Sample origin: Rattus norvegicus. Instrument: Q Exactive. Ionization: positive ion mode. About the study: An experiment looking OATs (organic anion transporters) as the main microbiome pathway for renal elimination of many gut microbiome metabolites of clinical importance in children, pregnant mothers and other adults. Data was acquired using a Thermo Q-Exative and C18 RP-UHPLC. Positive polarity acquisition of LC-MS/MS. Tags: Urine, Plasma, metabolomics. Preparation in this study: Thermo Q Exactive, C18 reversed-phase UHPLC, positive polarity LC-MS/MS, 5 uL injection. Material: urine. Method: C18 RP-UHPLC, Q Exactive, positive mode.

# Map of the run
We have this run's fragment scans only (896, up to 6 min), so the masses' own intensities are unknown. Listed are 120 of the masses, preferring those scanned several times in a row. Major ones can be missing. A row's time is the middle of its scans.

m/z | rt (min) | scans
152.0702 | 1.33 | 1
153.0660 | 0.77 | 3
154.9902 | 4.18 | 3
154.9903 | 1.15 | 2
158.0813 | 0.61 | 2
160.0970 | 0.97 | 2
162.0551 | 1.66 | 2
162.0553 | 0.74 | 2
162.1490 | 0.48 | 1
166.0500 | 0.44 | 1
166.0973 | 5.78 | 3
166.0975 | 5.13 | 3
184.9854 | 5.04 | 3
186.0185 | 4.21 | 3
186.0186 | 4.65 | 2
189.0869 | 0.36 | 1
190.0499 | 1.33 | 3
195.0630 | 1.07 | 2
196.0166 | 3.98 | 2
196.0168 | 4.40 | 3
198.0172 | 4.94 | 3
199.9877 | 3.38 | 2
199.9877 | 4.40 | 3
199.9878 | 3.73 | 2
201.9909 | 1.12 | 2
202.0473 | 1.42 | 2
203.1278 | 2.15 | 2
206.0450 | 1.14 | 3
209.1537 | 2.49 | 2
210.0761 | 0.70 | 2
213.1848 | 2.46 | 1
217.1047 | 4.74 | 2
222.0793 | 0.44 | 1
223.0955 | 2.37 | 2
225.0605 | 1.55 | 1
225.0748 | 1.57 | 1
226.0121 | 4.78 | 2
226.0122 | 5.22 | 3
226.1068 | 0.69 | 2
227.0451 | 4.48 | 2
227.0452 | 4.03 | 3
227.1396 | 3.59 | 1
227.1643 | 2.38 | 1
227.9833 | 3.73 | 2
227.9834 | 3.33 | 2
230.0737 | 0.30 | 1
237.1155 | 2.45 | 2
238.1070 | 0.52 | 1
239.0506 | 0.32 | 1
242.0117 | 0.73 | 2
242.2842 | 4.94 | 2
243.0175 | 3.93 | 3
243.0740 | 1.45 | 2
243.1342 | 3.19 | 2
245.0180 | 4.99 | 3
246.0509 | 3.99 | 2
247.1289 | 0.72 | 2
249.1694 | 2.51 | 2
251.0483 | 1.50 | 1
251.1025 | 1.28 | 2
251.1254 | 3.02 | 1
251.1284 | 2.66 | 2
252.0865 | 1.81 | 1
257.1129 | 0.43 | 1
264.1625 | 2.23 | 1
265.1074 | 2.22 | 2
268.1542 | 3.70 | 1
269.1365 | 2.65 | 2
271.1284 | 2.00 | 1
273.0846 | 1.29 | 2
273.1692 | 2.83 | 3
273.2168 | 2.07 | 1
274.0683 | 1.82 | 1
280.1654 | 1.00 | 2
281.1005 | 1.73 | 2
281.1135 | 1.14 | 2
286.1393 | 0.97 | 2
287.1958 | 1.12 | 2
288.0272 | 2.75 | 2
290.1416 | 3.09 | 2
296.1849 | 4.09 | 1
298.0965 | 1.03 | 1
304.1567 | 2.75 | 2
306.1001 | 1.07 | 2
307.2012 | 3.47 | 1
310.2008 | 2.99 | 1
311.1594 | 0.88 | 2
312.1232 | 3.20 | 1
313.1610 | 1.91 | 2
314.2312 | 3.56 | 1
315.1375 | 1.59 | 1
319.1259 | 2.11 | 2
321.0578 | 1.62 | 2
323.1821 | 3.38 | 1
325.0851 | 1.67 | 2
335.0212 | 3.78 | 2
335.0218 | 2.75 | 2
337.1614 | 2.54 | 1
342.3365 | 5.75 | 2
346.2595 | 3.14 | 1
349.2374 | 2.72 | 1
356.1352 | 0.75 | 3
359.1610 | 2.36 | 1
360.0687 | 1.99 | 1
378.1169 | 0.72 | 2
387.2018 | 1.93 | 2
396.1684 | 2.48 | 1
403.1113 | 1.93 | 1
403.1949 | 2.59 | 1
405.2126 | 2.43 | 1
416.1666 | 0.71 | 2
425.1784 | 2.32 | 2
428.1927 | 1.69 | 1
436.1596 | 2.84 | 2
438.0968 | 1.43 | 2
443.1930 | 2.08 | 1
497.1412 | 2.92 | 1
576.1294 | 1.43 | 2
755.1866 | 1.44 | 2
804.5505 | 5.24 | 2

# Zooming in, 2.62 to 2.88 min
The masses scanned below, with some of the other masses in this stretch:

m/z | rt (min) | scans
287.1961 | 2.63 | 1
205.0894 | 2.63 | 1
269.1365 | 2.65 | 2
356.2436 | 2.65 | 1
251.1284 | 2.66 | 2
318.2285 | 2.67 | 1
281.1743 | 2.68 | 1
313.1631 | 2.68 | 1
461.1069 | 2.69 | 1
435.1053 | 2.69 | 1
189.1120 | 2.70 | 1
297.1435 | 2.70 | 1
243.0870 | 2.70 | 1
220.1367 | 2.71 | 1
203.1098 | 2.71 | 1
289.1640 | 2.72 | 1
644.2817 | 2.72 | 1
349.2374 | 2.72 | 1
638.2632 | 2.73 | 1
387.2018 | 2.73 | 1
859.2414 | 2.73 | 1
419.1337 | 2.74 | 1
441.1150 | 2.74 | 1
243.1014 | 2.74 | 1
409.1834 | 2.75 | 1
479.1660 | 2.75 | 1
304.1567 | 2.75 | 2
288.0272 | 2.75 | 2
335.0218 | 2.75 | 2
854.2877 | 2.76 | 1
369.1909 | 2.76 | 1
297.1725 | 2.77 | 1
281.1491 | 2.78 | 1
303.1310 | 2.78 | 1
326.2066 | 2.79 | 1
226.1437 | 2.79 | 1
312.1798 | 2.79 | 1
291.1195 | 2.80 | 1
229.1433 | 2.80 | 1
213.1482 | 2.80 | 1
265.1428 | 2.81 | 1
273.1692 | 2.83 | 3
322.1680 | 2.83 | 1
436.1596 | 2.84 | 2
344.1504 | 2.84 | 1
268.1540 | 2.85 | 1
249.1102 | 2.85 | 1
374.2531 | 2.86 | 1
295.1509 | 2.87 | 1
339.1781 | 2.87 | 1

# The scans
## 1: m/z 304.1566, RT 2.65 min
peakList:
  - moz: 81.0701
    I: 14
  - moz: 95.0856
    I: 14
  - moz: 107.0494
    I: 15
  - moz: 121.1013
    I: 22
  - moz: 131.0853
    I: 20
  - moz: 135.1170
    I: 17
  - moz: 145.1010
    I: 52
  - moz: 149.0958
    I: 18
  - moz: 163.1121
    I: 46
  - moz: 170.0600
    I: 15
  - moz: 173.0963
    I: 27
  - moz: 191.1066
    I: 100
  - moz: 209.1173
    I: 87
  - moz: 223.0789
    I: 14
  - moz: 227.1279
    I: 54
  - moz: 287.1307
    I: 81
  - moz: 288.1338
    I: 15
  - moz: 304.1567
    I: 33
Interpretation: Neutral losses: NH3 to 287.1307. Ranked ion formulas (unconfirmed): C14H26NO4S+, score 0.68. If C14H26NO4S+: assigned ions: 287.1307 C14H23O4S+, 227.1279 C12H19O4+, 223.0789 C12H15O2S+, 209.1173 C12H17O3+, 191.1066 C12H15O2+, 173.0963 C12H13O+, 163.1121 C11H15O+, 149.0958 C10H13O+, 145.1010 C11H13+, 135.1170 C10H15+, 131.0853 C10H11+, 121.1013 C9H13+, 107.0494 C7H7O+, 95.0856 C7H11+, 81.0701 C6H9+.

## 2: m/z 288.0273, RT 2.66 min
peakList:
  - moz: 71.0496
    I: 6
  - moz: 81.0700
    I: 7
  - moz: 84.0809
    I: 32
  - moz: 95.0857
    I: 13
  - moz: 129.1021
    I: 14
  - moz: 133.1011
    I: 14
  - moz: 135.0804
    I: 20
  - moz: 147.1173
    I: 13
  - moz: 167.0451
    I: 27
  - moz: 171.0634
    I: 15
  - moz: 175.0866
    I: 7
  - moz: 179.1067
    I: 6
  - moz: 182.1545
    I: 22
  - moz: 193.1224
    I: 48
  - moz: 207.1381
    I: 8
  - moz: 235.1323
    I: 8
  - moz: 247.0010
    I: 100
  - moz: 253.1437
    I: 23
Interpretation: Small ions: 135.0804 C9H11O+, 84.0809 C5H10N+, 81.0700 C6H9+, 71.0496 C4H7O+.

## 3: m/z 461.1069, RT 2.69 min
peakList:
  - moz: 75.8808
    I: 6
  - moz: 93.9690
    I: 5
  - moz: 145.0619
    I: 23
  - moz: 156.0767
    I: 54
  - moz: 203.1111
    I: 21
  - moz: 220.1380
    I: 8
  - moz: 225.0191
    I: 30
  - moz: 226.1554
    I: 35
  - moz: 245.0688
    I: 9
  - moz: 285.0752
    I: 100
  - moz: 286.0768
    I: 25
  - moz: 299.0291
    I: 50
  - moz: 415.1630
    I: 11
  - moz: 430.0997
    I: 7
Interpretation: Neutral losses: C6H8O6 to 285.0752. Small ions: 156.0767 C6H10N3O2+.

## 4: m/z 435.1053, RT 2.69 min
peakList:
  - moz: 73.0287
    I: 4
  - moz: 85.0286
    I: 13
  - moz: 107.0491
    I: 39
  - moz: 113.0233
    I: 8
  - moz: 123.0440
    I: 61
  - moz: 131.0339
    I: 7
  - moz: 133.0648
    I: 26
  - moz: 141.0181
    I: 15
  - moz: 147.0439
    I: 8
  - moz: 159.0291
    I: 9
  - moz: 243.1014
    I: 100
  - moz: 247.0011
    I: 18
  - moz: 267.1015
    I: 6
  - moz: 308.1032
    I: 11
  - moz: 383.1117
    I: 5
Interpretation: Small ions: 123.0440 C7H7O2+, 113.0233 C5H5O3+, 107.0491 C7H7O+, 85.0286 C4H5O2+. Ranked ion formulas (unconfirmed): C22H20NaO8+, score 0.36.

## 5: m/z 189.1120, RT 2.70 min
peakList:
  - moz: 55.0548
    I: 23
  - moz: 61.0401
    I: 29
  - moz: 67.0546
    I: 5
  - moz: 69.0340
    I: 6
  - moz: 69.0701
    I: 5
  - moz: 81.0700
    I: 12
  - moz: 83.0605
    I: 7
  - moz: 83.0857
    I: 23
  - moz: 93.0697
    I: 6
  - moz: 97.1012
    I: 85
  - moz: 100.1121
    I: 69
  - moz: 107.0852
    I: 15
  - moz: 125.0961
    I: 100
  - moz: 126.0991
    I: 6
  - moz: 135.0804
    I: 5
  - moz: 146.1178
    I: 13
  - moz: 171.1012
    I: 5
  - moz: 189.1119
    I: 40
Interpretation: Likely formula C9H16O4 ([M+H]+, ion C9H17O4+). (p = 0.93). Class: Fatty Acyls.
Chance of each structure for C9H16O4 [M+H]+: Azelaic acid, O=C(O)CCCCCCCC(=O)O, p=0.49; 3-ethylheptanedioic acid, CCC(CCCC(=O)O)CC(=O)O, p=0.03; 3,4-dimethylheptanedioic acid, CC(CCC(=O)O)C(C)CC(=O)O, p=0.03; not listed, p=0.45
Assigned peaks: 55.0548: C4H7+; 67.0546: C5H7+; 69.0340: C4H5O+; 69.0701: C5H9+; 81.0700: C6H9+; 83.0857: C6H11+; 93.0697: C7H9+; 97.1012: C7H13+ (loss of C2H4O4); 107.0852: C8H11+; 125.0961: C8H13O+ (loss of CH2O2 + H2O); 135.0804: C9H11O+ (loss of 3 H2O); 171.1012: C9H15O3+ (loss of H2O); 189.1119: C9H17O4+ precursor

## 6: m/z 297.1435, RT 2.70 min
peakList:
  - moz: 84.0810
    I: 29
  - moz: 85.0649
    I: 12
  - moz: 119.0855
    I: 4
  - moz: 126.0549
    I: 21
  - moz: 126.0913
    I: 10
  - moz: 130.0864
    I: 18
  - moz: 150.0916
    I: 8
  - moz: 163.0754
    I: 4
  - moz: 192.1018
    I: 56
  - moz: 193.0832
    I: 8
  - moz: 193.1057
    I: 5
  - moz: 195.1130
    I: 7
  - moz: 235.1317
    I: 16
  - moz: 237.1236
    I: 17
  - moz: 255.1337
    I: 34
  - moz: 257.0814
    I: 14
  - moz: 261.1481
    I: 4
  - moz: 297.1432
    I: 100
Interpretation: Likely formula C14H20N2O5 ([M+H]+, ion C14H21N2O5+). This scan alone may not settle the call. (p = 0.75).
Chance of each structure: CC(=O)NC(CCCCn1ccc(=O)c(O)c1C)C(=O)O as [M+H]+ (in silico), p=0.05; CC(=O)NC(CCCC[n+]1cc(O)cc(CO)c1)C(=O)O as [M]+, p=0.04; CC(=O)NC(CCCCn1cc(O)c(=O)cc1C)C(=O)O as [M+H]+ (in silico), p=0.04; not listed, p=0.87
Assigned peaks: 84.0810: C5H10N+; 85.0649: C5H9O+; 119.0855: C9H11+; 126.0549: C6H8NO2+; 126.0913: C7H12NO+; 130.0864: C6H12NO2+; 150.0916: C9H12NO+; 163.0754: C10H11O2+; 192.1018: C11H14NO2+; 195.1130: C10H15N2O2+; 237.1236: C12H17N2O3+ (loss of C2H4O2); 255.1337: C12H19N2O4+ (loss of C2H2O); 297.1432: C14H21N2O5+ precursor

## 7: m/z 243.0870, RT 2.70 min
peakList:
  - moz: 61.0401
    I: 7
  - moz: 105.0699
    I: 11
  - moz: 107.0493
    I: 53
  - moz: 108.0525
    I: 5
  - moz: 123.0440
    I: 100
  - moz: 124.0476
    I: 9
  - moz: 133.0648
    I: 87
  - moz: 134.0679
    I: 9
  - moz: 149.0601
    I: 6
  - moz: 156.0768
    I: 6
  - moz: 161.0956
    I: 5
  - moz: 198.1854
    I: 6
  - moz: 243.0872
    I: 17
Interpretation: Likely formula C11H14O6 ([M+H]+, ion C11H15O6+). (p = 0.83).
Chance of each structure for C11H14O6 [M+H]+: 2-(2,4-dihydroxyphenyl)-5-(hydroxymethyl)oxolane-3,4-diol, OCC1OC(c2ccc(O)cc2O)C(O)C1O, p=0.29; 2-(2,5-dihydroxyphenyl)-5-(hydroxymethyl)oxolane-3,4-diol, OCC1OC(c2cc(O)ccc2O)C(O)C1O, p=0.06; not listed, p=0.65
Assigned peaks: 105.0699: C8H9+; 107.0493: C7H7O+; 123.0440: C7H7O2+; 133.0648: C9H9O+; 149.0601: C9H9O2+ (loss of C2H6O4); 243.0872: C11H15O6+ precursor

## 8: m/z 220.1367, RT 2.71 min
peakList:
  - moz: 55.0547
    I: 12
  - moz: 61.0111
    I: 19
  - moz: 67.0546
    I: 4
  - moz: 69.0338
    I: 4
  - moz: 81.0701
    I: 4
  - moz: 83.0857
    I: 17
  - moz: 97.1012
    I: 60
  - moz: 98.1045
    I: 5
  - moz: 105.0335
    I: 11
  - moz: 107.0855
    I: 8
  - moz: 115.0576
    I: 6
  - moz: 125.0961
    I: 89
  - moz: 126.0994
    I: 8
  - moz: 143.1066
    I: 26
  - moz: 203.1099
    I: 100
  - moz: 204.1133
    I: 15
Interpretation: Ion formula C10H22NO2S+; adduct and structure open. (p = 0.96). Class: Lactones.
Assigned peaks: 55.0547: C4H7+; 61.0111: C2H5S+; 69.0338: C4H5O+; 83.0857: C6H11+; 97.1012: C7H13+; 107.0855: C8H11+; 115.0576: C6H11S+; 125.0961: C8H13O+; 143.1066: C8H15O2+ (loss of C2H7NS); 203.1099: C10H19O2S+ (loss of NH3)

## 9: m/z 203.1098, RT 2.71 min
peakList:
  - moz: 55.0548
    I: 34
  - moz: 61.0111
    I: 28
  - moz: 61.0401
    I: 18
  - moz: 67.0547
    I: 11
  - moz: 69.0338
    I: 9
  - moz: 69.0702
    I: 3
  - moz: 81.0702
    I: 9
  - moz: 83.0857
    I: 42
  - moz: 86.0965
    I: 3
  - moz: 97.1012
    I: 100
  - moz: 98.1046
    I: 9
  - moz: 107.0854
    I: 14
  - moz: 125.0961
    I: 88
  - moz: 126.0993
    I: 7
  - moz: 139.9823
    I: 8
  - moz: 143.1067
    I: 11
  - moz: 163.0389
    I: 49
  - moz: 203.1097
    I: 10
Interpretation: Ion formula C10H19O2S+; adduct and structure open. (p = 0.98).
Assigned peaks: 55.0548: C4H7+; 61.0111: C2H5S+; 67.0547: C5H7+; 69.0338: C4H5O+; 81.0702: C6H9+; 83.0857: C6H11+; 97.1012: C7H13+; 107.0854: C8H11+; 125.0961: C8H13O+ (loss of C2H6OS); 143.1067: C8H15O2+ (loss of C2H4S); 203.1097: C10H19O2S+ precursor

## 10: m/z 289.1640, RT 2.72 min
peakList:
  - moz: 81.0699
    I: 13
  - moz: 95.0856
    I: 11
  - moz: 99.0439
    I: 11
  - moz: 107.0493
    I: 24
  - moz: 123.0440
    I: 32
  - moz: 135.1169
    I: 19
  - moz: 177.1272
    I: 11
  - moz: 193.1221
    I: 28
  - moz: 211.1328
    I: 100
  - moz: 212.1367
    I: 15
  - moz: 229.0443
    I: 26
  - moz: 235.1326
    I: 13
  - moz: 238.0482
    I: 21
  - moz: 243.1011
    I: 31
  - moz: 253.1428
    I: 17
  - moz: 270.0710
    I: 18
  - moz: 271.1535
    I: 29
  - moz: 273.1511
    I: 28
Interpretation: Best ion formula, uncertain: C14H25O6+. (p = 0.82).
Assigned peaks: 81.0699: C6H9+; 95.0856: C7H11+; 99.0439: C5H7O2+; 107.0493: C7H7O+; 123.0440: C7H7O2+; 135.1169: C10H15+; 177.1272: C12H17O+; 193.1221: C12H17O2+; 211.1328: C12H19O3+ (loss of C2H6O3); 235.1326: C14H19O3+ (loss of 3 H2O); 253.1428: C14H21O4+ (loss of 2 H2O); 271.1535: C14H23O5+ (loss of H2O)

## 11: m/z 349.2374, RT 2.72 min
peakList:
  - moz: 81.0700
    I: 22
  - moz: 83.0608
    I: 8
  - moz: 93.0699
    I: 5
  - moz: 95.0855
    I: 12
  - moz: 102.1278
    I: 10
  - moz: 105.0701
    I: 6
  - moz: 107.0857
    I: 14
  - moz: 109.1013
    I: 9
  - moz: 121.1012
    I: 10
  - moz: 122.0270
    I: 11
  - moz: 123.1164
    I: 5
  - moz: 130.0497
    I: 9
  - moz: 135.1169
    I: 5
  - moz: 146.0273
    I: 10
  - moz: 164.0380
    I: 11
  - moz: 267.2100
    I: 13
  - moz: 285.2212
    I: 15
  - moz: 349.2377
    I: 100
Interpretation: Ion formula C21H33O4+; adduct and structure open. (p = 1.00).
Chance of each structure: Cortolone, CC12CCC(O)CC1CCC1C2C(=O)CC2(C)C1CCC2(O)C(O)CO as [M+H-H2O]+, p=0.10; COC(=O)OC1CCC2C3CCC4=CC(O)CCC4(C)C3CCC12C as [M+H]+, p=0.07; COC(=O)C1CC2OC23C2CCC4CC(O)CCC4(C)C2CCC13C as [M+H]+, p=0.04; not listed, p=0.79
Assigned peaks: 81.0700: C6H9+; 93.0699: C7H9+; 95.0855: C7H11+; 105.0701: C8H9+; 107.0857: C8H11+; 109.1013: C8H13+; 121.1012: C9H13+; 123.1164: C9H15+; 135.1169: C10H15+; 267.2100: C20H27+; 285.2212: C20H29O+ (loss of CH2O2 + H2O); 349.2377: C21H33O4+ precursor

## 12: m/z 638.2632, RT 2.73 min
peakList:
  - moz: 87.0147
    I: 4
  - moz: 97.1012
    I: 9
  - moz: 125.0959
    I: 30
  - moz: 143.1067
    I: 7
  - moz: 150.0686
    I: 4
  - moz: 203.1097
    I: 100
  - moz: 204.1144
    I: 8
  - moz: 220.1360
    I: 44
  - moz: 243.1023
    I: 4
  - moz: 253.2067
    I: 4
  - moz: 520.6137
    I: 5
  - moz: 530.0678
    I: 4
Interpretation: Small ions: 143.1067 C8H15O2+, 97.1012 C7H13+. Ranked ion formulas (unconfirmed): C31H44NO11S+, score 0.16.

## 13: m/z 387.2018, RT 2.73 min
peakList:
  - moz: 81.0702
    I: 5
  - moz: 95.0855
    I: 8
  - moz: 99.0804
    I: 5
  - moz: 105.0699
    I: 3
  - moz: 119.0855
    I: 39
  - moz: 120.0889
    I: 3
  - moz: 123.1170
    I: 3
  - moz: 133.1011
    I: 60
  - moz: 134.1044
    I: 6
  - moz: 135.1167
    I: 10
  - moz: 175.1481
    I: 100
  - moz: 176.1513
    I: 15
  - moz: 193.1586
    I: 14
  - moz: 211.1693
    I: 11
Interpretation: Likely formula C19H30O8 ([M+H]+, ion C19H31O8+). (p = 0.83).
Assigned peaks: 81.0702: C6H9+; 95.0855: C7H11+; 99.0804: C6H11O+; 119.0855: C9H11+; 133.1011: C10H13+; 135.1167: C10H15+; 175.1481: C13H19+; 193.1586: C13H21O+; 211.1693: C13H23O2+

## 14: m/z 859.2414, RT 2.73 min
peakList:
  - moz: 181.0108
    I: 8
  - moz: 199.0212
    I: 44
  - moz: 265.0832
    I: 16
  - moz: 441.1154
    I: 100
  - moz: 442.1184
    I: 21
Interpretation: Best ion formula, uncertain: C42H44NaO18+. (p = 0.78).
Assigned peaks: 181.0108: C6H6NaO5+; 199.0212: C6H8NaO6+; 265.0832: C15H14NaO3+; 441.1154: C21H22NaO9+

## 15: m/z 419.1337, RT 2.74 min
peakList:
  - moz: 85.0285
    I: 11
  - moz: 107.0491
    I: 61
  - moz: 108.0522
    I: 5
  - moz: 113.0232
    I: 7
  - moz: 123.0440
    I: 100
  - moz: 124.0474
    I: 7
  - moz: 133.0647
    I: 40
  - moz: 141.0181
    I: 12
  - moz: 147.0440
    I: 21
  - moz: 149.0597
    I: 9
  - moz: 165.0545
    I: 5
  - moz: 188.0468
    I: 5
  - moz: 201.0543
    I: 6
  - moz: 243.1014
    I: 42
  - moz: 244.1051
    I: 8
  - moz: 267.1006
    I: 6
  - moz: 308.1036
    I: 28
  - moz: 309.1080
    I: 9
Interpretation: Likely formula C21H22O9 ([M+H]+, ion C21H23O9+). (p = 0.88).
Chance of each structure for C21H22O9 [M+H]+: Equol 7-O-glucuronide, O=C(O)C1OC(Oc2ccc3c(c2)OCC(c2ccc(O)cc2)C3)C(O)C(O)C1O, p=0.48; Equol 4'-O-glucuronide, O=C(O)C1OC(Oc2ccc(C3COc4cc(O)ccc4C3)cc2)C(O)C(O)C1O, p=0.11; not listed, p=0.41
Assigned peaks: 85.0285: C4H5O2+; 107.0491: C7H7O+; 113.0232: C5H5O3+; 123.0440: C7H7O2+; 133.0647: C9H9O+; 141.0181: C6H5O4+; 147.0440: C9H7O2+; 149.0597: C9H9O2+; 165.0545: C9H9O3+; 201.0543: C12H9O3+; 243.1014: C15H15O3+; 267.1006: C17H15O3+; 308.1036: C19H16O4+•

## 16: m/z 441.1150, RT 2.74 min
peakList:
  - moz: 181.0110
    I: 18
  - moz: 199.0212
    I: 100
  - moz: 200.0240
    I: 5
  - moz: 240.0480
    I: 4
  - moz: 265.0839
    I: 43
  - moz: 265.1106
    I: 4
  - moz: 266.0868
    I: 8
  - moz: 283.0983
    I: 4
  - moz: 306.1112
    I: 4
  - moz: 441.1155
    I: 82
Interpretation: Elutes with scan 15, and the two masses fit one molecule, C21H22O9, as [M+H]+ there and [M+Na]+ here. The ion is then C21H22NaO9+.
Chance of each structure for C21H22O9 [M+Na]+: Equol 4'-O-glucuronide, O=C(O)C1OC(Oc2ccc(C3COc4cc(O)ccc4C3)cc2)C(O)C(O)C1O, p=0.12; Equol 7-O-glucuronide, O=C(O)C1OC(Oc2ccc3c(c2)OCC(c2ccc(O)cc2)C3)C(O)C(O)C1O, p=0.10; not listed, p=0.78
Assigned peaks: 181.0110: C6H6NaO5+; 199.0212: C6H8NaO6+; 265.0839: C15H14NaO3+; 441.1155: C21H22NaO9+ precursor

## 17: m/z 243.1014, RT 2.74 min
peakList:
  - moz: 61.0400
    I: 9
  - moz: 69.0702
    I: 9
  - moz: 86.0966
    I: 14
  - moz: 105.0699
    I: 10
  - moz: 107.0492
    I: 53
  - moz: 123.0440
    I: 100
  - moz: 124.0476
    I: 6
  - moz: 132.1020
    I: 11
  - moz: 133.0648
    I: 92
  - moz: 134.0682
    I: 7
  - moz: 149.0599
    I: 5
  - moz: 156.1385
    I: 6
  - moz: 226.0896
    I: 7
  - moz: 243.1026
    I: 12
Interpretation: Putatively Equol (C15H14O3, [M+H]+): Oc1ccc(C2COc3cc(O)ccc3C2)cc1. (Phenylpropanoids and polyketides > Isoflavonoids).
Assigned peaks: 105.0699: C8H9+; 107.0492: C7H7O+ hydroxybenzyl; 123.0440: C7H7O2+; 133.0648: C9H9O+; 149.0599: C9H9O2+ (loss of C6H6O); 243.1026: C15H15O3+ precursor

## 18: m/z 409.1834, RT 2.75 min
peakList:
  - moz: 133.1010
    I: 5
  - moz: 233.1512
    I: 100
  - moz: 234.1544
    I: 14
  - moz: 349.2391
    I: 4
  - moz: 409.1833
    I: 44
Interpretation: Appears at about the same time as scan 13, and together they fit one molecule, C19H30O8, as [M+H]+ there and [M+Na]+ here. The ion is then C19H30NaO8+.
Assigned peaks: 133.1010: C10H13+; 233.1512: C13H22NaO2+; 409.1833: C19H30NaO8+ precursor

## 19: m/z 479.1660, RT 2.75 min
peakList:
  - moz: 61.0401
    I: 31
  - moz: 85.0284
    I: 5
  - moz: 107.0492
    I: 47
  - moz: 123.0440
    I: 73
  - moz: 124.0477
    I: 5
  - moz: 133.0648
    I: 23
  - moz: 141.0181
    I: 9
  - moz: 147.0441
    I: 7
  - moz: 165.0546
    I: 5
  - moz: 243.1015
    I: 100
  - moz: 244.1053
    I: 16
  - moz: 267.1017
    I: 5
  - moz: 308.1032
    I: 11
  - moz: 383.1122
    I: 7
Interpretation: Ranked ion formulas (unconfirmed): C22H27N2O10+, score 0.57. If C22H27N2O10+: assigned ions: 383.1122 C21H19O7+, 267.1017 C17H15O3+, 243.1015 C15H15O3+, 165.0546 C9H9O3+, 147.0441 C9H7O2+, 141.0181 C6H5O4+, 133.0648 C9H9O+, 123.0440 C7H7O2+, 107.0492 C7H7O+, 85.0284 C4H5O2+.

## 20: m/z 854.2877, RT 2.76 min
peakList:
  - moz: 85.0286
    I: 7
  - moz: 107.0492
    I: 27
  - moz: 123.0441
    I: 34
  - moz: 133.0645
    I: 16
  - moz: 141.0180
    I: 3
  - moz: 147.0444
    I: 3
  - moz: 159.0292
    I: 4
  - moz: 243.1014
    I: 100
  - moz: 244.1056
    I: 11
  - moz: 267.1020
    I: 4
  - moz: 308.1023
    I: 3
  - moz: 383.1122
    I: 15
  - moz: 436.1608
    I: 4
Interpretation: Elutes with scan 15, and together they fit one molecule, C21H22O9, as [M+H]+ there and [2M+NH4]+ here. The ion is then C42H48NO18+.
Assigned peaks: 85.0286: C4H5O2+; 107.0492: C7H7O+; 123.0441: C7H7O2+; 133.0645: C9H9O+; 243.1014: C15H15O3+; 383.1122: C21H19O7+; 436.1608: C21H26NO9+

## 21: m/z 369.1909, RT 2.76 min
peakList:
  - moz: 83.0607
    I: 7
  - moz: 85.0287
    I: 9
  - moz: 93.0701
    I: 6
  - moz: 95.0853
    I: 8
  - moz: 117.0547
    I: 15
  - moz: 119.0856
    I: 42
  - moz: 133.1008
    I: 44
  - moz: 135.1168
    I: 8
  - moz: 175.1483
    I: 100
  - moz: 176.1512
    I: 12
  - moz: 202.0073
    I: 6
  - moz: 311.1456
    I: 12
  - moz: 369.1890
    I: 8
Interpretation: Best ion formula, uncertain: C19H29O7+. (p = 0.76).
Assigned peaks: 85.0287: C4H5O2+; 93.0701: C7H9+; 95.0853: C7H11+; 117.0547: C5H9O3+; 119.0856: C9H11+; 133.1008: C10H13+; 135.1168: C10H15+; 175.1483: C13H19+; 369.1890: C19H29O7+ precursor

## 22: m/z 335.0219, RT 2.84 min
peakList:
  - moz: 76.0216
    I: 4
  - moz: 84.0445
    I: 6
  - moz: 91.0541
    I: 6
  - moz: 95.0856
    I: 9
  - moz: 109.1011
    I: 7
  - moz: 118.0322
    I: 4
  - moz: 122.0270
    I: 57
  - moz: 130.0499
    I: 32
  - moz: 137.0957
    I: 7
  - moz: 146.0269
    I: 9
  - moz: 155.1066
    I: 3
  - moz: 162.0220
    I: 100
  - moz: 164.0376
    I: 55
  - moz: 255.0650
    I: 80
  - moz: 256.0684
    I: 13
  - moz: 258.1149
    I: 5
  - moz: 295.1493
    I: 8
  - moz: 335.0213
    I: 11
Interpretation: Ion formula C15H11O7S+; adduct and structure open. This scan alone may not settle the call. Much of the strong signal is not assigned to this ion.

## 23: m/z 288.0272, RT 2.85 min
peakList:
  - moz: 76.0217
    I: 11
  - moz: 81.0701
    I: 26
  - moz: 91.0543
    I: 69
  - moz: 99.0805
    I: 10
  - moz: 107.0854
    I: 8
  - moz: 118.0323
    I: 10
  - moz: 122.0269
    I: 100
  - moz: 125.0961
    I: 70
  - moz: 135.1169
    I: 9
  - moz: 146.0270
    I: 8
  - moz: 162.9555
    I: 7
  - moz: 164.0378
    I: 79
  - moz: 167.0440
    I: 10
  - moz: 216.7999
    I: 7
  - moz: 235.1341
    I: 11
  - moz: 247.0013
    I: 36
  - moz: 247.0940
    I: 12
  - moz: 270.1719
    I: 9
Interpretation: Small ions: 107.0854 C8H11+, 91.0543 C7H7+, 81.0701 C6H9+.

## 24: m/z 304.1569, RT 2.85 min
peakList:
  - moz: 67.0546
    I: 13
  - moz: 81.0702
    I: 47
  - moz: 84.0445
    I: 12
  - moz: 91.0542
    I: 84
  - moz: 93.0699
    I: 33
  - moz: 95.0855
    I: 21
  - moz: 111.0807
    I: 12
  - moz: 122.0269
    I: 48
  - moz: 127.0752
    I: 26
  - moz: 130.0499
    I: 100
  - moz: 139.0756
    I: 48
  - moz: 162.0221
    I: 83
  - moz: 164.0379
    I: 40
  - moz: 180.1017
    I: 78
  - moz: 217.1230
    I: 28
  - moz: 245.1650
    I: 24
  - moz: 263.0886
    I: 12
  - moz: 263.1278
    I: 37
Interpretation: Best ion formula, uncertain: C14H26NO4S+. This ion alone may not settle the call. (p = 0.56).
Assigned peaks: 67.0546: C5H7+; 81.0702: C6H9+; 84.0445: C4H6NO+; 91.0542: C7H7+; 93.0699: C7H9+; 95.0855: C7H11+; 111.0807: C7H11O+; 122.0269: C3H8NO2S+; 127.0752: C7H11O2+; 130.0499: C5H8NO3+; 139.0756: C8H11O2+; 162.0221: C5H8NO3S+; 164.0379: C5H10NO3S+; 180.1017: C10H14NO2+; 217.1230: C14H17O2+

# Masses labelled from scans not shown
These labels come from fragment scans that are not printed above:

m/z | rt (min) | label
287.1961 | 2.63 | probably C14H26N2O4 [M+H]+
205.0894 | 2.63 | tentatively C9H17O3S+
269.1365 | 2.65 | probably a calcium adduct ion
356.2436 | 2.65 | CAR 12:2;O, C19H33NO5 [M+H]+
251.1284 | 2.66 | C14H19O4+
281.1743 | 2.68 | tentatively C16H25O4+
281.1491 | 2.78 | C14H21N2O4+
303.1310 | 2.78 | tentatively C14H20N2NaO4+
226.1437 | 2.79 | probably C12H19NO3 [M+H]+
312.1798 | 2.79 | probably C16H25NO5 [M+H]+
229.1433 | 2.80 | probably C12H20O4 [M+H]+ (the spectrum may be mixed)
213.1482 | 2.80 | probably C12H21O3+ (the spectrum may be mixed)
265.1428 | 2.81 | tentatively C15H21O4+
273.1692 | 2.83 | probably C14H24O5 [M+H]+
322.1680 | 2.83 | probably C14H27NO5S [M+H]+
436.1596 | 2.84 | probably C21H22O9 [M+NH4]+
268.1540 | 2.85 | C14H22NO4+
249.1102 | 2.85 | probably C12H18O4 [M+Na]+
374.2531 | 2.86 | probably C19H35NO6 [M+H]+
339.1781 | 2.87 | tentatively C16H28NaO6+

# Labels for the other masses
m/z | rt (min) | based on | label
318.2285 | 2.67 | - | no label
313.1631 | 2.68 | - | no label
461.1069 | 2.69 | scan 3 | no label
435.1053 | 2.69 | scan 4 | no label
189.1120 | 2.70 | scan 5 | probably C9H16O4 [M+H]+
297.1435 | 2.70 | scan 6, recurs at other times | probably C14H20N2O5 [M+H]+ (perhaps background, or a peak's tail)
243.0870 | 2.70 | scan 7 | probably C11H14O6 [M+H]+
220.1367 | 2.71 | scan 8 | C10H22NO2S+
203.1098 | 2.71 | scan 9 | C10H19O2S+
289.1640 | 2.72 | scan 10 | tentatively C14H25O6+
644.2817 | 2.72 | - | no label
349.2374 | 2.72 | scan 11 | C21H33O4+
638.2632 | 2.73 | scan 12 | no label
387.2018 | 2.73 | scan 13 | probably C19H30O8 [M+H]+
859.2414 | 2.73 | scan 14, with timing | probably [2M+Na]+ of the molecule that gives 419.1337 (C21H22O9)
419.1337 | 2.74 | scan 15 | probably C21H22O9 [M+H]+
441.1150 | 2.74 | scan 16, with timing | probably [M+Na]+ of the molecule that gives 419.1337 (C21H22O9)
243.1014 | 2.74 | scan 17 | putatively Equol, C15H14O3 [M+H]+
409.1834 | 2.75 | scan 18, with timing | probably [M+Na]+ of the molecule that gives 387.2018 (C19H30O8)
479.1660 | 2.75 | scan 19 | no label
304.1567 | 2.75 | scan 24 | tentatively C14H26NO4S+
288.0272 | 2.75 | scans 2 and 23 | no label
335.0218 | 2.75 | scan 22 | probably C15H11O7S+ (the spectrum may be mixed)
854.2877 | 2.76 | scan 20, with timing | probably [2M+NH4]+ of the molecule that gives 419.1337 (C21H22O9)
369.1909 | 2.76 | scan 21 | tentatively C19H29O7+
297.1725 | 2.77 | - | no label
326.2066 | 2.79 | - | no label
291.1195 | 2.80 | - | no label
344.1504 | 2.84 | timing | probably [M+Na]+ of the molecule that gives 322.1680 (C14H27NO5S)
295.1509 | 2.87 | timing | probably [M+Na]+ of the molecule that gives 273.1692 (C14H24O5)

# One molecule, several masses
- At 2.73 min, 2 masses probably come from one molecule, C19H30O8: 387.2018 [M+H]+ and 409.1834 [M+Na]+.
- At 2.74 min, 4 masses probably come from one molecule, C21H22O9: 419.1337 [M+H]+, 441.1150 [M+Na]+, 859.2414 [2M+Na]+ and 854.2877 [2M+NH4]+.
- At 2.83 min, 2 masses probably come from one molecule, C14H24O5: 273.1692 [M+H]+ and 295.1509 [M+Na]+.
- At 2.83 min, 2 masses probably come from one molecule, C14H27NO5S: 322.1680 [M+H]+ and 344.1504 [M+Na]+.